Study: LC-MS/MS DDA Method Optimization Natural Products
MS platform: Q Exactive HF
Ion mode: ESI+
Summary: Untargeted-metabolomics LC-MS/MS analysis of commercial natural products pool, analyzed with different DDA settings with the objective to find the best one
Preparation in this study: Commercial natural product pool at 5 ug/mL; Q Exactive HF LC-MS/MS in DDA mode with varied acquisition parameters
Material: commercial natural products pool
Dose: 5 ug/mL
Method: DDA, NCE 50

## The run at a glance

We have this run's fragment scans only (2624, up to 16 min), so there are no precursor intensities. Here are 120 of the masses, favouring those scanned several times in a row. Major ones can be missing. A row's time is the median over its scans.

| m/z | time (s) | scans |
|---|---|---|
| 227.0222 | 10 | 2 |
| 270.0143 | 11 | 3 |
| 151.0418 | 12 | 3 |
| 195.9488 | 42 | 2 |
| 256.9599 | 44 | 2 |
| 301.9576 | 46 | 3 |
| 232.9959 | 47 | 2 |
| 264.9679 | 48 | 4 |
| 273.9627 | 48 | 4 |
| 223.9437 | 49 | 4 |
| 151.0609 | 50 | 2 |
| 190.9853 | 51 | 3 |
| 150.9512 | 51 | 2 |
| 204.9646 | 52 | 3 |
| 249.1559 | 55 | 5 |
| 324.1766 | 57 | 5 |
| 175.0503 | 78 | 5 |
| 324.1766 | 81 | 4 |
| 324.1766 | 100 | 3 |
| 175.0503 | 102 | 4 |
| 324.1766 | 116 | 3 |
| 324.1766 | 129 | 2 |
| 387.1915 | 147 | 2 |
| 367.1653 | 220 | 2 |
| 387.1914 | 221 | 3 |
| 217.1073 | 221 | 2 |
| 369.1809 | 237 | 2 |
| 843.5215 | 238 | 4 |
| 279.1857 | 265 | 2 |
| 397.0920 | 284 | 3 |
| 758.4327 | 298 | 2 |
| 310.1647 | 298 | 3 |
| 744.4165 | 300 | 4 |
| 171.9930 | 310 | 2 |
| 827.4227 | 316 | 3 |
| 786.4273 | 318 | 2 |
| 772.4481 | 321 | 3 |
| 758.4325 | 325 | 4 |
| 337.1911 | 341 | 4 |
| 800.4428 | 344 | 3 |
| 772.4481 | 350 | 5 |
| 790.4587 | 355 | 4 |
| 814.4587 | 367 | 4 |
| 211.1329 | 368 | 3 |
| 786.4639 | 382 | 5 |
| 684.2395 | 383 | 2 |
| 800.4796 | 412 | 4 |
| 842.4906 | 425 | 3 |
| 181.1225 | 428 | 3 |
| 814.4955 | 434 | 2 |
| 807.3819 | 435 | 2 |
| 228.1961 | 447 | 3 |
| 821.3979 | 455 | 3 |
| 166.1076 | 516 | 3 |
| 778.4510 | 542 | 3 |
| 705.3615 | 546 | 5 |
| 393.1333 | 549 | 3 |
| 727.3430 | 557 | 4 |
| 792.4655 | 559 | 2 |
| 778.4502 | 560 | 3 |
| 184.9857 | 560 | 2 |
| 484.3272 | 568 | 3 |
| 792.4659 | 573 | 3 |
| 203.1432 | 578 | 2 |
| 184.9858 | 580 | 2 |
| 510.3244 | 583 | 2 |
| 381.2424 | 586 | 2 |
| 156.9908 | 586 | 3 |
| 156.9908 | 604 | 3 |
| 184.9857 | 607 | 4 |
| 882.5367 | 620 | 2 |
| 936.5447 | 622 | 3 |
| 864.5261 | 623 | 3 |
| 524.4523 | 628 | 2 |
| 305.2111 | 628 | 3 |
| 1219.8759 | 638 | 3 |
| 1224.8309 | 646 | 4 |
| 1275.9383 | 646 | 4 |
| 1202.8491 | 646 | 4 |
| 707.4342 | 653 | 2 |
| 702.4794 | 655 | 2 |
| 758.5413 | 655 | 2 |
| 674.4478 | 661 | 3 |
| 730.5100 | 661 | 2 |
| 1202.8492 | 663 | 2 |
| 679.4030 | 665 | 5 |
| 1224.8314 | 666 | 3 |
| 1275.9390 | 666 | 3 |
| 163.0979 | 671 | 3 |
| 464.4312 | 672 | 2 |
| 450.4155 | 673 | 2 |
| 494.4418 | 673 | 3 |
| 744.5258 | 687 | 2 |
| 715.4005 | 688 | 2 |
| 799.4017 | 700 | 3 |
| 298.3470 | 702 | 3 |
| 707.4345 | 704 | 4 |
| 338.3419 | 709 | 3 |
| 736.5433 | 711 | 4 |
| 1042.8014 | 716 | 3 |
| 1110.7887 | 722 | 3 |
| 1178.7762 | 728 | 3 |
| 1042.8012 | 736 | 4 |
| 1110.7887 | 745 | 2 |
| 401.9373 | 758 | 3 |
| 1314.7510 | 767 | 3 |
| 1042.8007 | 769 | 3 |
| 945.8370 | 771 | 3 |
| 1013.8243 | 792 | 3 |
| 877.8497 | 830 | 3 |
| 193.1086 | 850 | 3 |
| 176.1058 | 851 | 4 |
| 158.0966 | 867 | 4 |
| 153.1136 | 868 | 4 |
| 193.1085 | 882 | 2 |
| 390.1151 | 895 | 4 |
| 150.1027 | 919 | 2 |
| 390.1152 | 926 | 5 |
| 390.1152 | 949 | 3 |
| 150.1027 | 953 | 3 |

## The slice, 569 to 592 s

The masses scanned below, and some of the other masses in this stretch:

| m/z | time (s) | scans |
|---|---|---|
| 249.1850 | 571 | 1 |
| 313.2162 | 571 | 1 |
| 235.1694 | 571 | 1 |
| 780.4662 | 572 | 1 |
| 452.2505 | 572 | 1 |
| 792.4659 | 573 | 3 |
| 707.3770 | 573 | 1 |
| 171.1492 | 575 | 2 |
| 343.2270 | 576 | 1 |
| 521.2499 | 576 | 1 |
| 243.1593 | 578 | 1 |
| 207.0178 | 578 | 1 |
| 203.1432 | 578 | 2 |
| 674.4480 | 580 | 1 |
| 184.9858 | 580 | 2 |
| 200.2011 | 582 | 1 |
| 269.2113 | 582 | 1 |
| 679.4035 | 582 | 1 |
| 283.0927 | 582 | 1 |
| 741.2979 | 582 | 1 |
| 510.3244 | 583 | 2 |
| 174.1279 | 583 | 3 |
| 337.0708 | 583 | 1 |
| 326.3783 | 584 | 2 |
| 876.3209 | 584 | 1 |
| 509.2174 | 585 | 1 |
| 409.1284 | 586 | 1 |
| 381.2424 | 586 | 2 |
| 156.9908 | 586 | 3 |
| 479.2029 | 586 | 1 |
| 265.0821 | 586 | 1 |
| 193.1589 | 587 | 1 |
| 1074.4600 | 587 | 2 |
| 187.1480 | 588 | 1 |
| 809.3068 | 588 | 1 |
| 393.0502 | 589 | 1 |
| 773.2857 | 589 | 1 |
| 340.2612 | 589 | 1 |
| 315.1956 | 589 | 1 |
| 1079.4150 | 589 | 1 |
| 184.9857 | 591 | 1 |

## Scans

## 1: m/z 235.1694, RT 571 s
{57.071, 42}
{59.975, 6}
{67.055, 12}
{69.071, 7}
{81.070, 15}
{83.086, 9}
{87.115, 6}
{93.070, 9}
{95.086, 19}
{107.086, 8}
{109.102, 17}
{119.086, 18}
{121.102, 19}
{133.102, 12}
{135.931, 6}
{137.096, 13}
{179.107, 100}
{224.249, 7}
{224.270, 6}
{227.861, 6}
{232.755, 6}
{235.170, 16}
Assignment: Likely 3,5-Ditert-butyl-4-hydroxybenzaldehyde, CC(C)(C)c1cc(C=O)cc(C(C)(C)C)c1O or a close isomer (C15H22O2, [M+H]+). Confidence 0.76.
Ranked candidates for C15H22O2 [M+H]+: 3,5-Ditert-butyl-4-hydroxybenzaldehyde, CC(C)(C)c1cc(C=O)cc(C(C)(C)C)c1O 38% | 3,5-Di-tert-butylsalicylaldehyde, CC(C)(C)c1cc(C=O)c(O)c(C(C)(C)C)c1 9% | something else 53%
Annotated peaks: 57.071: C4H9+ (loss of C11H14O2) | 67.055: C5H7+ (loss of C10H16O2) | 69.071: C5H9+ (loss of C10H14O2) | 81.070: C6H9+ (loss of C9H14O2) | 83.086: C6H11+ (loss of C9H12O2) | 93.070: C7H9+ (loss of C8H14O2) | 95.086: C7H11+ (loss of C8H12O2) | 107.086: C8H11+ (loss of C7H12O2) | 109.102: C8H13+ (loss of C7H10O2) | 119.086: C9H11+ (loss of C6H12O2) | 121.102: C9H13+ (loss of C6H10O2) | 133.102: C10H13+ (loss of C5H10O2) | 137.096: C9H13O+ (loss of C6H10O) | 179.107: C11H15O2+ (loss of C4H8) | 235.170: precursor

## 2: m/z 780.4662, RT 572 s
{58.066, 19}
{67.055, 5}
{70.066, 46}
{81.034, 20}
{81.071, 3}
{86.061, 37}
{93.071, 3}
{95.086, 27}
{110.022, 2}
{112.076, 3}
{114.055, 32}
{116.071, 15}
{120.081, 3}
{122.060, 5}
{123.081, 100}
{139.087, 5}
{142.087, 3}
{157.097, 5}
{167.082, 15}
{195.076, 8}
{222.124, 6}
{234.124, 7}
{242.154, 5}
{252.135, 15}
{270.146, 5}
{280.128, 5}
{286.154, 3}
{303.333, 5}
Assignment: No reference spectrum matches. No confident formula. By mass alone: 167.082 C8H11N2O2+, 123.081 C8H11O+, 122.060 C7H8NO+, 116.071 C5H10NO2+, 114.055 C5H8NO2+, 95.086 C7H11+, 86.061 C4H8NO+, 81.034 C5H5O+.

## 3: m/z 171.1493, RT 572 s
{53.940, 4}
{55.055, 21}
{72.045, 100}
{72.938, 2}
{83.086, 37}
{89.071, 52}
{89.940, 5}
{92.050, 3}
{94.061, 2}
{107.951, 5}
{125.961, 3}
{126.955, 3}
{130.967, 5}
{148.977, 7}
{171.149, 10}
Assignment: Likely formula C9H18N2O ([M+H]+, ion C9H19N2O+). Confidence 0.88.
Ranked candidates for C9H18N2O [M+H]+: 3-Cyclohexyl-1,1-dimethylurea, CN(C)C(=O)NC1CCCCC1 15% | something else 85%
Annotated peaks: 55.055: C4H7+ (loss of C5H12N2O) | 72.045: C3H6NO+ (loss of C6H13N) | 83.086: C6H11+ (loss of C3H8N2O) | 89.071: C3H9N2O+ (loss of C6H10) | 171.149: precursor

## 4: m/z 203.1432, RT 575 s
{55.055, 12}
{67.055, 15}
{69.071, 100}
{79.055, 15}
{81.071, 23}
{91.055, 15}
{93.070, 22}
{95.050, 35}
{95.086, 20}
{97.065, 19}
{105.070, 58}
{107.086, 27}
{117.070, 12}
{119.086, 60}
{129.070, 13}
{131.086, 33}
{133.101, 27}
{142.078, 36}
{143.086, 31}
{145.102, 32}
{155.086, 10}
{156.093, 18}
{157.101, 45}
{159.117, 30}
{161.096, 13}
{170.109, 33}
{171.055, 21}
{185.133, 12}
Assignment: Composition C14H19O+; not identified further. Confidence 1.00.
Annotated peaks: 55.055: C4H7+ (loss of C10H12O) | 67.055: C5H7+ (loss of C9H12O) | 69.071: C5H9+ (loss of C9H10O) | 79.055: C6H7+ (loss of C8H12O) | 81.071: C6H9+ (loss of C8H10O) | 91.055: C7H7+ (loss of C7H12O) | 93.070: C7H9+ (loss of C7H10O) | 95.050: C6H7O+ (loss of C8H12) | 95.086: C7H11+ (loss of C7H8O) | 97.065: C6H9O+ (loss of C8H10) | 105.070: C8H9+ (loss of C6H10O) | 107.086: C8H11+ (loss of C6H8O) | 117.070: C9H9+ (loss of C5H10O) | 119.086: C9H11+ (loss of C5H8O) | 129.070: C10H9+ (loss of C4H10O) | 131.086: C10H11+ (loss of C4H8O) | 133.101: C10H13+ (loss of C4H6O) | 142.078: C11H10+• | 143.086: C11H11+ (loss of C3H8O) | 145.102: C11H13+ (loss of C3H6O) | 155.086: C12H11+ | 156.093: C12H12+• | 157.101: C12H13+ (loss of C2H6O) | 159.117: C12H15+ (loss of C2H4O) | 161.096: C11H13O+ (loss of C3H6) | 170.109: C13H14+• | 185.133: C14H17+ (loss of H2O)

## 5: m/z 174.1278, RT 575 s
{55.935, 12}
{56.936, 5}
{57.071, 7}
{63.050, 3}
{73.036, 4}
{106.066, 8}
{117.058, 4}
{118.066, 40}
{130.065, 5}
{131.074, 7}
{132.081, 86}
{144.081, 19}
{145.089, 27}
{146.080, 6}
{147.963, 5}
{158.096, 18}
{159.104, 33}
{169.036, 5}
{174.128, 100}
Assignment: Likely 2,2,4-Trimethyl-1,2-dihydroquinoline, CC1=CC(C)(C)Nc2ccccc21 or a close isomer (C12H15N, [M+H]+). Confidence 0.72. Likely class: Quinolines and derivatives.
Ranked candidates for C12H15N [M+H]+: 2,2,4-Trimethyl-1,2-dihydroquinoline, CC1=CC(C)(C)Nc2ccccc21 47% | something else 53%
Annotated peaks: 57.071: C4H9+ (loss of C8H7N) | 106.066: C7H8N+ (loss of C5H8) | 118.066: C8H8N+ (loss of C4H8) | 130.065: C9H8N+ (loss of C3H8) | 132.081: C9H10N+ (loss of C3H6) | 144.081: C10H10N+ (loss of C2H6) | 145.089: C10H11N+• | 158.096: C11H12N+ (loss of CH4) | 159.104: C11H13N+• | 174.128: precursor

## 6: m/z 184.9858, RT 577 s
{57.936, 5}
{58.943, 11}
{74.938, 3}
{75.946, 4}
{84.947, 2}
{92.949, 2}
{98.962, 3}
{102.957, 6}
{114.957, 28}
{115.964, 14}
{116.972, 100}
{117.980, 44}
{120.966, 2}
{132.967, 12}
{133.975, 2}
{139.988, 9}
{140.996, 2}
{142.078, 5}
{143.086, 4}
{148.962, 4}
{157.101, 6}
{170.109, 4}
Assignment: Reads as inorganic or metal-containing ion. Confidence 0.80.

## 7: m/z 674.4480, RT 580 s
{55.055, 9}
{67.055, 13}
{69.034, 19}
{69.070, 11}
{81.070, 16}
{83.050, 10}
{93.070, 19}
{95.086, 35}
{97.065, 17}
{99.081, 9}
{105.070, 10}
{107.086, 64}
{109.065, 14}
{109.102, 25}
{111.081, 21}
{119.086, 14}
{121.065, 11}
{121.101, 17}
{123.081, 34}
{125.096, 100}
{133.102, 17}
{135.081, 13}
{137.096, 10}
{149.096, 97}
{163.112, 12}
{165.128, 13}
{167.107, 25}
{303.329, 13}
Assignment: [M+NH4]+ of C35H60O11; a weak lead is Monensin B, COC(C(C)C(=O)O)C(C)C1OC2(CCC(C)(C3CCC(C)(C4OC(C5OC(O)(CO)C(C)CC5C)CC4C)O3)O2)CC(O)C1C or something close to it. Confidence 0.51.
Annotated peaks: 55.055: C4H7+ | 67.055: C5H7+ | 69.034: C4H5O+ | 69.070: C5H9+ | 81.070: C6H9+ | 83.050: C5H7O+ | 93.070: C7H9+ | 95.086: C7H11+ | 97.065: C6H9O+ | 99.081: C6H11O+ | 105.070: C8H9+ | 107.086: C8H11+ | 109.065: C7H9O+ | 109.102: C8H13+ | 111.081: C7H11O+ | 119.086: C9H11+ | 121.065: C8H9O+ | 121.101: C9H13+ | 123.081: C8H11O+ | 125.096: C8H13O+ | 133.102: C10H13+ | 135.081: C9H11O+ | 137.096: C9H13O+ | 149.096: C10H13O+ | 163.112: C11H15O+ | 165.128: C11H17O+ | 167.107: C10H15O2+

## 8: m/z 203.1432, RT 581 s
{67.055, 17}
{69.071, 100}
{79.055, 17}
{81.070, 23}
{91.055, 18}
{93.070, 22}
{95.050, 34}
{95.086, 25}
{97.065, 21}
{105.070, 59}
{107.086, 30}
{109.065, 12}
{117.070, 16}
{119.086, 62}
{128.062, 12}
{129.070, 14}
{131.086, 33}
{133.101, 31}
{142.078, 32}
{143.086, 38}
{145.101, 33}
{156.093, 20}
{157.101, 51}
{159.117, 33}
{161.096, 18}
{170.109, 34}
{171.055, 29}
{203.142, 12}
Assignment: Composition C14H19O+; not identified further. Confidence 1.00.
Annotated peaks: 67.055: C5H7+ (loss of C9H12O) | 69.071: C5H9+ (loss of C9H10O) | 79.055: C6H7+ (loss of C8H12O) | 81.070: C6H9+ (loss of C8H10O) | 91.055: C7H7+ (loss of C7H12O) | 93.070: C7H9+ (loss of C7H10O) | 95.050: C6H7O+ (loss of C8H12) | 95.086: C7H11+ (loss of C7H8O) | 97.065: C6H9O+ (loss of C8H10) | 105.070: C8H9+ (loss of C6H10O) | 107.086: C8H11+ (loss of C6H8O) | 109.065: C7H9O+ (loss of C7H10) | 117.070: C9H9+ (loss of C5H10O) | 119.086: C9H11+ (loss of C5H8O) | 128.062: C10H8+• | 129.070: C10H9+ (loss of C4H10O) | 131.086: C10H11+ (loss of C4H8O) | 133.101: C10H13+ (loss of C4H6O) | 142.078: C11H10+• | 143.086: C11H11+ (loss of C3H8O) | 145.101: C11H13+ (loss of C3H6O) | 156.093: C12H12+• | 157.101: C12H13+ (loss of C2H6O) | 159.117: C12H15+ (loss of C2H4O) | 161.096: C11H13O+ (loss of C3H6) | 170.109: C13H14+• | 203.142: precursor

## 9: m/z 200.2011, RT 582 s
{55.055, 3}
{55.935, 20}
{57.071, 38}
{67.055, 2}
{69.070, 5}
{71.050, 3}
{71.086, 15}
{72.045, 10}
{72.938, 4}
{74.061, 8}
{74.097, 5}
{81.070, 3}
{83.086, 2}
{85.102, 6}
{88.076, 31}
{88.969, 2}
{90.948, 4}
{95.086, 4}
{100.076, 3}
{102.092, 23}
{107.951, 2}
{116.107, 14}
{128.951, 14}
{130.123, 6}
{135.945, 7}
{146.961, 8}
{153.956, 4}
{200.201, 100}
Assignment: Likely Dodecanamide, CCCCCCCCCCCC(N)=O or a close isomer (C12H25NO, [M+H]+). Confidence 0.73.
Annotated peaks: 55.055: C4H7+ (loss of C8H19NO) | 57.071: C4H9+ (loss of C8H17NO) | 67.055: C5H7+ | 69.070: C5H9+ (loss of C7H17NO) | 71.050: C4H7O+ (loss of C8H19N) | 71.086: C5H11+ (loss of C7H15NO) | 72.045: C3H6NO+ (loss of C9H20) | 74.061: C3H8NO+ (loss of C9H18) | 74.097: C4H12N+ (loss of C8H14O) | 81.070: C6H9+ | 83.086: C6H11+ (loss of C6H15NO) | 85.102: C6H13+ (loss of C6H13NO) | 88.076: C4H10NO+ (loss of C8H16) | 95.086: C7H11+ | 100.076: C5H10NO+ (loss of C7H16) | 102.092: C5H12NO+ (loss of C7H14) | 116.107: C6H14NO+ (loss of C6H12) | 130.123: C7H16NO+ (loss of C5H10) | 200.201: precursor

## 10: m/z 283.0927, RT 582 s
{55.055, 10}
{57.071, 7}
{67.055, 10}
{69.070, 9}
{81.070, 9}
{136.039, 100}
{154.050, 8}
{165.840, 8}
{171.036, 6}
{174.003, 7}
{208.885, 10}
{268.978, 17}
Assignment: Likely formula C12H14N2O6 ([M+H]+, ion C12H15N2O6+). Confidence 0.87.
Annotated peaks: 55.055: C4H7+ | 57.071: C4H9+ | 67.055: C5H7+ | 69.070: C5H9+ | 81.070: C6H9+ | 136.039: C7H6NO2+ (loss of C5H9NO4) | 154.050: C7H8NO3+ (loss of C5H7NO3) | 174.003: C5H4NO6+ (loss of C7H11N)

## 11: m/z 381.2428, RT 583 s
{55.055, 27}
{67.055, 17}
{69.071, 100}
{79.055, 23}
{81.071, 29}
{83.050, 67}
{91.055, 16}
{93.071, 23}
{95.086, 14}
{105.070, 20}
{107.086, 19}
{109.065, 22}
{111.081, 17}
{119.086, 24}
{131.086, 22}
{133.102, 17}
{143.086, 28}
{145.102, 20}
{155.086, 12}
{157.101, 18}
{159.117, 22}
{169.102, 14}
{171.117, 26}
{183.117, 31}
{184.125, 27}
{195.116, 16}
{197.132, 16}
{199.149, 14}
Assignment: Composition C25H33O3+; not identified further. Confidence 1.00.
Annotated peaks: 55.055: C4H7+ | 67.055: C5H7+ | 69.071: C5H9+ | 79.055: C6H7+ | 81.071: C6H9+ | 83.050: C5H7O+ | 91.055: C7H7+ | 93.071: C7H9+ | 95.086: C7H11+ | 105.070: C8H9+ | 107.086: C8H11+ | 109.065: C7H9O+ | 111.081: C7H11O+ | 119.086: C9H11+ | 131.086: C10H11+ | 133.102: C10H13+ | 143.086: C11H11+ | 145.102: C11H13+ | 155.086: C12H11+ | 157.101: C12H13+ | 159.117: C12H15+ | 169.102: C13H13+ | 171.117: C13H15+ | 183.117: C14H15+ (loss of C11H18O3) | 184.125: C14H16+• | 195.116: C15H15+ (loss of C10H18O3) | 197.132: C15H17+ (loss of C10H16O3) | 199.149: C15H19+ (loss of C10H14O3)

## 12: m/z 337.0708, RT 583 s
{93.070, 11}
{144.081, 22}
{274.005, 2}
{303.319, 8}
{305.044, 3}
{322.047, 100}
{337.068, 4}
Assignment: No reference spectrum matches. No confident formula. By mass alone: 144.081 C10H10N+, 93.070 C7H9+.

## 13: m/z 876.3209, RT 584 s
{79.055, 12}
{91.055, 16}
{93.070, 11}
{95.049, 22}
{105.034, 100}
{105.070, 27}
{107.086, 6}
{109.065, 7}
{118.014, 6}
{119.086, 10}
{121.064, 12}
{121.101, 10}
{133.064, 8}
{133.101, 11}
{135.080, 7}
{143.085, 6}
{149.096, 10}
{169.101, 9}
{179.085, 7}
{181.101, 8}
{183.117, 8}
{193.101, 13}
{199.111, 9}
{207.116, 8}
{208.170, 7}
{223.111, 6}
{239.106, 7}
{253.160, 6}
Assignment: Paclitaxel, CC(=O)OC1C(=O)C2(C)C(O)CC3OCC3(OC(C)=O)C2C(OC(=O)c2ccccc2)C2(O)CC(OC(=O)C(O)C(NC(=O)c3ccccc3)c3ccccc3)C(C)=C1C2(C)C or a close isomer (C47H51NO14, [M+Na]+). Confidence 0.96.
Ranked candidates for C47H51NO14 [M+Na]+: Paclitaxel, CC(=O)OC1C(=O)C2(C)C(O)CC3OCC3(OC(C)=O)C2C(OC(=O)c2ccccc2)C2(O)CC(OC(=O)C(O)C(NC(=O)c3ccccc3)c3ccccc3)C(C)=C1C2(C)C 43% | CC(=O)OC1CC2OCC2(OC(C)=O)C2C(OC(=O)c3ccccc3)C3(O)CC(OC(=O)C(O)C(NC(=O)c4ccccc4)c4ccccc4)C(C)=C(C(O)C(=O)C12C)C3(C)C 7% | CC(=O)OC1C(=O)C2(C)C(O)CC3OCC3(OC(C)=O)C2C(O)C2(O)CC(OC(=O)C(OC(=O)c3ccccc3)C(NC(=O)c3ccccc3)c3ccccc3)C(C)=C1C2(C)C 6% | CC(=O)OC1C(=O)C2(C)C(O)CC3OCC3(OC(C)=O)C2C(OC(=O)c2ccccc2)C2(O)C(OC(=O)C(O)C(NC(=O)c3ccccc3)c3ccccc3)CC(C)=C1C2(C)C 5% | CC(=O)OC1C2=C(C)C(OC(=O)C(O)C(NC(=O)c3ccccc3)c3ccccc3)CC3(O)C2(C)CC3(OC(=O)c2ccccc2)C2C3(OC(C)=O)COC3CC(O)C2(C)C1O 5% | something else 34%
Annotated peaks: 79.055: C6H7+ | 91.055: C7H7+ | 93.070: C7H9+ | 95.049: C6H7O+ | 105.034: C7H5O+ | 105.070: C8H9+ | 107.086: C8H11+ | 109.065: C7H9O+ | 118.014: C3H4NO4+ | 119.086: C9H11+ | 121.064: C8H9O+ | 121.101: C9H13+ | 133.064: C9H9O+ | 133.101: C10H13+ | 135.080: C9H11O+ | 149.096: C10H13O+ | 169.101: C13H13+ | 179.085: C14H11+ | 181.101: C14H13+ | 183.117: C14H15+ | 193.101: C15H13+ | 207.116: C16H15+ | 208.170: C13H22NO+ | 253.160: C18H21O+

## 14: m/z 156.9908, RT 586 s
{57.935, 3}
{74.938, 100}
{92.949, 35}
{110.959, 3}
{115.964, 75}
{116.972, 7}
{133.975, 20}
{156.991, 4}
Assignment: Reads as inorganic or metal-containing ion. Confidence 0.80.

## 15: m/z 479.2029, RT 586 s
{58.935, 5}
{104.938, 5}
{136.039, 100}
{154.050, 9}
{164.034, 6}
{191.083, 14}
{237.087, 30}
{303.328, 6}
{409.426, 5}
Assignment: [M+H]+ of C23H30N2O9; a weak lead is CCCCC1C(=O)OC(C)C(NC(=O)c2cccc(NC=O)c2O)C(=O)OC(C)C1OC(C)=O or something close to it. Confidence 0.52. Likely class: Benzene and substituted derivatives.
Ranked candidates for C23H30N2O9 [M+H]+: CCCCC1C(=O)OC(C)C(NC(=O)c2cccc(NC=O)c2O)C(=O)OC(C)C1OC(C)=O 26% | CCCC(=O)OC1C(C)OC(=O)C(NC(=O)c2cccc(NC=O)c2O)C(C)OC(=O)C1CC 13% | Antimycin A6a, CCC1C(=O)OC(C)C(NC(=O)c2cccc(NC=O)c2O)C(=O)OC(C)C1OC(=O)C(C)C 9% | CC(C)CC(=O)OC1C(C)OC(=O)C(NC(=O)c2cccc(NC=O)c2O)C(C)OC(=O)C1C 8% | CCC1C(=O)OC(C)C(NC(=O)c2cccc(NC=O)c2O)C(=O)OC(C)C1CCCC(=O)O 4% | something else 40%
Annotated peaks: 136.039: C7H6NO2+ | 154.050: C7H8NO3+ | 164.034: C8H6NO3+ | 191.083: C10H11N2O2+ | 237.087: C11H13N2O4+

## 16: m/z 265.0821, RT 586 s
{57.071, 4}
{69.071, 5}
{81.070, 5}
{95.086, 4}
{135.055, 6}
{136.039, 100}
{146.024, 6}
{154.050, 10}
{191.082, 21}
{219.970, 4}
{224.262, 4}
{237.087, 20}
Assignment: Composition C12H13N2O5+; not identified further. May be an in-source fragment. Confidence 0.99.
Annotated peaks: 57.071: C4H9+ | 69.071: C5H9+ (loss of C7H4N2O5) | 81.070: C6H9+ (loss of C6H4N2O5) | 135.055: C7H7N2O+ (loss of C5H6O4) | 136.039: C7H6NO2+ (loss of C5H7NO3) | 154.050: C7H8NO3+ (loss of C5H5NO2) | 191.082: C10H11N2O2+ (loss of C2H2O3) | 237.087: C11H13N2O4+ (loss of CO)

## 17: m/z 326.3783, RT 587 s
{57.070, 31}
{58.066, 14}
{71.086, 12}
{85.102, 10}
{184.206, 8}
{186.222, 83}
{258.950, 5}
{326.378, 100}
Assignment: Composition C22H48N+; not identified further. Confidence 1.00. Likely class: Organonitrogen compounds.
Annotated peaks: 57.070: C4H9+ | 58.066: C3H8N+ | 71.086: C5H11+ | 85.102: C6H13+ | 184.206: C12H26N+ (loss of C10H22) | 186.222: C12H28N+ (loss of C10H20) | 326.378: precursor

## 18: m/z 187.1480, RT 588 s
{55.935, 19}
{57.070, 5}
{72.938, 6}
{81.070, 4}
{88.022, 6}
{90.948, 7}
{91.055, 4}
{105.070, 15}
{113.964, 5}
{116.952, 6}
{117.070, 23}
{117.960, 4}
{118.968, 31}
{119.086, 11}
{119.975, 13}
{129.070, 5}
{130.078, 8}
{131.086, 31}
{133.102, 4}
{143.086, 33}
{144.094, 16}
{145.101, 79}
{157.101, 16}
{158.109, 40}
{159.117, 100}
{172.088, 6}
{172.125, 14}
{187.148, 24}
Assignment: Composition C14H19+; not identified further. Confidence 0.99.
Annotated peaks: 57.070: C4H9+ (loss of C10H10) | 91.055: C7H7+ (loss of C7H12) | 105.070: C8H9+ (loss of C6H10) | 117.070: C9H9+ (loss of C5H10) | 119.086: C9H11+ (loss of C5H8) | 129.070: C10H9+ (loss of C4H10) | 131.086: C10H11+ (loss of C4H8) | 143.086: C11H11+ (loss of C3H8) | 144.094: C11H12+• | 145.101: C11H13+ (loss of C3H6) | 157.101: C12H13+ (loss of C2H6) | 158.109: C12H14+• | 159.117: C12H15+ (loss of C2H4) | 172.125: C13H16+• | 187.148: precursor

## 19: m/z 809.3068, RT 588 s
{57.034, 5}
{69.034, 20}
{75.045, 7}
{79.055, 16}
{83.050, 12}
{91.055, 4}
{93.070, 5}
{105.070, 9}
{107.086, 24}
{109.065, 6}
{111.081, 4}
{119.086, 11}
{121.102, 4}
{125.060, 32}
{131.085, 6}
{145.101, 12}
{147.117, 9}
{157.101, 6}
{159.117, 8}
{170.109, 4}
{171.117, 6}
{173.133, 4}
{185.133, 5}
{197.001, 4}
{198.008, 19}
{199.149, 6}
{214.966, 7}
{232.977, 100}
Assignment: [M+H]+ of C41H54Cl2O12; a weak lead is CCc1c(Cl)c(O)c(Cl)c(O)c1C(=O)OC1C(C)OC(OCC2=CC=CCC(O)C(C)=CC(CC)C=C(C)C=C(C)C3CC(OC2=O)C(C)O3)C(OC)C1O or something close to it. Confidence 0.51.
Annotated peaks: 57.034: C3H5O+ | 69.034: C4H5O+ | 75.045: C3H7O2+ | 79.055: C6H7+ | 83.050: C5H7O+ | 91.055: C7H7+ | 93.070: C7H9+ | 105.070: C8H9+ | 107.086: C8H11+ | 109.065: C7H9O+ | 119.086: C9H11+ | 125.060: C7H9O2+ | 131.085: C10H11+ | 145.101: C11H13+ | 147.117: C11H15+ | 157.101: C12H13+ | 159.117: C12H15+ | 171.117: C13H15+ | 185.133: C14H17+ | 197.001: C9H6ClO3+ | 198.008: C9H7ClO3+• | 199.149: C15H19+ | 214.966: C9H5Cl2O2+ | 232.977: C9H7Cl2O3+

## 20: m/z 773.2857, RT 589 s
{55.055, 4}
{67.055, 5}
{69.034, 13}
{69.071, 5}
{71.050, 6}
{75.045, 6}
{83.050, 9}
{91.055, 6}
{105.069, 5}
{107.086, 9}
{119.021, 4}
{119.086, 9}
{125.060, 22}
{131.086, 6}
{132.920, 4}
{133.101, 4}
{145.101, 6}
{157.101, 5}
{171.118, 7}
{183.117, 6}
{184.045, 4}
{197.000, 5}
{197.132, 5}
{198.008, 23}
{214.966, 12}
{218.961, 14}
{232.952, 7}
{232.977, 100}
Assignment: Appears at about the same time as scan 19, and together they fit one molecule, C41H54Cl2O12, as [M+H]+ there and [M+H-2H2O]+ here. From this scan alone: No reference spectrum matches. No confident formula. By mass alone: 131.086 C10H11+, 125.060 C7H9O2+, 119.086 C9H11+, 107.086 C8H11+, 91.055 C7H7+, 75.045 C3H7O2+, 71.050 C4H7O+, 69.034 C4H5O+.

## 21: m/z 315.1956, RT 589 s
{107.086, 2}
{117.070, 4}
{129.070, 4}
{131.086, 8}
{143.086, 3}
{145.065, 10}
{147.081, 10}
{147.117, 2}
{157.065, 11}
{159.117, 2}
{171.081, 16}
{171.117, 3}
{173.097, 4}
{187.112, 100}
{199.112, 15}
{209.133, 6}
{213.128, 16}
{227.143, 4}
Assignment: Neutral formula C20H26O3 ([M+H]+); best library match 1,4a-dimethyl-9-oxo-7-propan-2-yl-3,4,10,10a-tetrahydro-2H-phenanthrene-1-carboxylic acid, SMILES CC(C)c1ccc2c(c1)C(=O)CC1C(C)(C(=O)O)CCCC21C.
Annotated peaks: 107.086: C8H11+ | 117.070: C9H9+ (loss of C11H18O3) | 129.070: C10H9+ (loss of C10H18O3) | 131.086: C10H11+ (loss of C10H16O3) | 143.086: C11H11+ (loss of C9H16O3) | 145.065: C10H9O+ (loss of C10H18O2) | 147.081: C10H11O+ (loss of C10H16O2) | 147.117: C11H15+ (loss of C9H12O3) | 157.065: C11H9O+ (loss of C9H18O2) | 159.117: C12H15+ (loss of C8H12O3) | 171.081: C12H11O+ (loss of C8H16O2) | 171.117: C13H15+ (loss of C7H12O3) | 173.097: C12H13O+ (loss of C8H14O2) | 187.112: C13H15O+ (loss of C7H12O2) | 199.112: C14H15O+ (loss of C6H12O2) | 209.133: C16H17+ (loss of C4H10O3) | 213.128: C15H17O+ (loss of C5H10O2) | 227.143: C16H19O+ (loss of C4H8O2)

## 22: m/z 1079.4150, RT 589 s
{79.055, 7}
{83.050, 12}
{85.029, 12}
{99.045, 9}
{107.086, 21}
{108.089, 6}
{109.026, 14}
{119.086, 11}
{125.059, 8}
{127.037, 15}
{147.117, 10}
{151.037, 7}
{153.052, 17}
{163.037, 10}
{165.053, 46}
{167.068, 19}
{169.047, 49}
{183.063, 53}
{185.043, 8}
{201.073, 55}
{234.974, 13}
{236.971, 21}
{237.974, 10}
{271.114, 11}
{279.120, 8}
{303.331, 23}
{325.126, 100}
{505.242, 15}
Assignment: Likely formula C52H74Cl2O18 ([M+Na]+, ion C52H74Cl2NaO18+). Confidence 0.92.
Annotated peaks: 79.055: C6H7+ | 83.050: C5H7O+ | 85.029: C4H5O2+ | 99.045: C5H7O2+ | 107.086: C8H11+ | 109.026: C4H6NaO2+ | 119.086: C9H11+ | 125.059: C7H9O2+ | 127.037: C4H8NaO3+ | 147.117: C11H15+ | 151.037: C6H8NaO3+ | 153.052: C6H10NaO3+ | 163.037: C7H8NaO3+ | 165.053: C7H10NaO3+ | 167.068: C7H12NaO3+ | 169.047: C6H10NaO4+ | 183.063: C7H12NaO4+ | 185.043: C6H10NaO5+ | 201.073: C7H14NaO5+ | 279.120: C13H20NaO5+ | 325.126: C14H22NaO7+

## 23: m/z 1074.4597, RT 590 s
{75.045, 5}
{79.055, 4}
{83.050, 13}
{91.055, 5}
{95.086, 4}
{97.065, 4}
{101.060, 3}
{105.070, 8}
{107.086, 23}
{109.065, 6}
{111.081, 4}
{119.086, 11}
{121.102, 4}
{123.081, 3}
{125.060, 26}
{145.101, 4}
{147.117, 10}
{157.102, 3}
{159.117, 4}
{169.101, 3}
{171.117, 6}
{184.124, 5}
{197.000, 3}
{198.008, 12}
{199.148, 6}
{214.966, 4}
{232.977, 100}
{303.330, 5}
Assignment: Appears at about the same time as scan 22, and together they fit one molecule, C52H74Cl2O18, as [M+Na]+ there and [M+NH4]+ here. Formula C52H74Cl2O18, ion [M+NH4]+. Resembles Fidaxomicin (c1(O)c(Cl)c(O)c(Cl)c(CC)c1C(=O)OC1C(C)OC(OCC2=CC=CCC(O)C(C)=CC(CC)C(OC3OC(C)(C)C(OC(=O)C(C)C)C(O)C3O)C(C)=CC(C)=CCC(C(C)O)OC2=O)C(OC)C1O) but not peak for peak; possibly an isomer.
Annotated peaks: 75.045: C3H7O2+ | 79.055: C6H7+ | 83.050: C5H7O+ | 91.055: C7H7+ | 95.086: C7H11+ | 97.065: C6H9O+ | 101.060: C5H9O2+ | 105.070: C8H9+ | 107.086: C8H11+ | 109.065: C7H9O+ | 111.081: C7H11O+ | 119.086: C9H11+ | 121.102: C9H13+ | 123.081: C8H11O+ | 125.060: C7H9O2+ | 145.101: C11H13+ | 147.117: C11H15+ | 157.102: C12H13+ | 159.117: C12H15+ | 171.117: C13H15+ | 198.008: C9H7ClO3+• | 199.148: C15H19+ | 232.977: C9H7Cl2O3+

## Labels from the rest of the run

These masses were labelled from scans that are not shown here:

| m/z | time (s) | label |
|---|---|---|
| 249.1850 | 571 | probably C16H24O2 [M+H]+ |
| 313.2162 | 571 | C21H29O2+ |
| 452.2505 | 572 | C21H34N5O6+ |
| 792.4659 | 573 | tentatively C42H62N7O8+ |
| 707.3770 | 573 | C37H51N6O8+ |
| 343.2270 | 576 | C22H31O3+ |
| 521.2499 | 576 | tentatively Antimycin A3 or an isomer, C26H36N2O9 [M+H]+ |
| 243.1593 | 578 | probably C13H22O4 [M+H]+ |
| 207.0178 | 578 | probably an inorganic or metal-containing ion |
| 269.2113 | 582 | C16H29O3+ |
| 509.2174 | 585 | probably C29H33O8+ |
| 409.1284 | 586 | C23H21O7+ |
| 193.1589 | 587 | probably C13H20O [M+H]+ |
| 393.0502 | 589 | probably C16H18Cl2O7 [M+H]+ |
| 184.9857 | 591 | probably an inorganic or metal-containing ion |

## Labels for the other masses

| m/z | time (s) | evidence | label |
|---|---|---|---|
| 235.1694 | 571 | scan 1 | likely 3,5-Ditert-butyl-4-hydroxybenzaldehyde or an isomer, C15H22O2 [M+H]+, usually a lab contaminant |
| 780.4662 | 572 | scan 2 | not assigned |
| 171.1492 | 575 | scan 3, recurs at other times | probably C9H18N2O [M+H]+ (perhaps background, or a peak's tail) |
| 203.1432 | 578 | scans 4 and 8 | C14H19O+ |
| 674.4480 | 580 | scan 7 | tentatively Monensin B or an isomer, C35H60O11 [M+NH4]+ |
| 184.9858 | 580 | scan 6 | probably an inorganic or metal-containing ion |
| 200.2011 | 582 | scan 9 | likely Dodecanamide or an isomer, C12H25NO [M+H]+, usually a lab contaminant |
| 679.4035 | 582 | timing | probably [M+Na]+ of the molecule that gives 674.4480 (tentatively Monensin B or an isomer) |
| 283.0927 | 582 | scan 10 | probably C12H14N2O6 [M+H]+ |
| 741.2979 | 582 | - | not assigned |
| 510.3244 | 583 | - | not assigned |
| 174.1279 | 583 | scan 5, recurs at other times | likely 2,2,4-Trimethyl-1,2-dihydroquinoline or an isomer, C12H15N [M+H]+, usually a lab contaminant (perhaps background, or a peak's tail) |
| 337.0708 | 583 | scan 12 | not assigned |
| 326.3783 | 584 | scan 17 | C22H48N+ |
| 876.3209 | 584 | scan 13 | Paclitaxel or an isomer, C47H51NO14 [M+Na]+ |
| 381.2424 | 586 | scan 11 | C25H33O3+ |
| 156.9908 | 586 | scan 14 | probably an inorganic or metal-containing ion |
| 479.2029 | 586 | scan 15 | tentatively CCCCC1C(=O)OC(C)C(NC(=O)c2cccc(NC=O)c2O)C(=O)OC(C)C1OC(C)=O or an isomer, C23H30N2O9 [M+H]+ |
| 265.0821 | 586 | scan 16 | C12H13N2O5+ |
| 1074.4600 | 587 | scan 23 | tentatively Fidaxomicin or an isomer, C52H74Cl2O18 [M+NH4]+ |
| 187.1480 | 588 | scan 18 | C14H19+ |
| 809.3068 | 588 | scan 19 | tentatively CCc1c(Cl)c(O)c(Cl)c(O)c1C(=O)OC1C(C)OC(OCC2=CC=CCC(O)C(C)=CC(CC)C=C(C)C=C(C)C3CC(OC2=O)C(C)O3)C(OC)C1O or an isomer, C41H54Cl2O12 [M+H]+ |
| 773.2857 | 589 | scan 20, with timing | probably [M+H-2H2O]+ of the molecule that gives 809.3068 (C41H54Cl2O12) |
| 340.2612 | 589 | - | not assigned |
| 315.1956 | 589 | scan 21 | putatively 1,4a-dimethyl-9-oxo-7-propan-2-yl-3,4,10,10a-tetrahydro-2H-phenanthrene-1-carboxylic acid, C20H26O3 [M+H]+ |
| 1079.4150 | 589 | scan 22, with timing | probably [M+Na]+ of the molecule that gives 1074.4600 (tentatively Fidaxomicin or an isomer) |

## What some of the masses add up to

- At 580 s, 2 masses probably come from one molecule, tentatively Monensin B or an isomer (C35H60O11): 674.4480 [M+NH4]+ and 679.4035 [M+Na]+.
- At 587 s, 2 masses probably come from one molecule, tentatively Fidaxomicin or an isomer (C52H74Cl2O18): 1074.4600 [M+NH4]+ and 1079.4150 [M+Na]+.
- At 588 s, 2 masses probably come from one molecule, tentatively CCc1c(Cl)c(O)c(Cl)c(O)c1C(=O)OC1C(C)OC(OCC2=CC=CCC(O)C(C)=CC(CC)C=C(C)C=C(C)C3CC(OC2=O)C(C)O3)C(OC)C1O or an isomer (C41H54Cl2O12): 809.3068 [M+H]+ and 773.2857 [M+H-2H2O]+.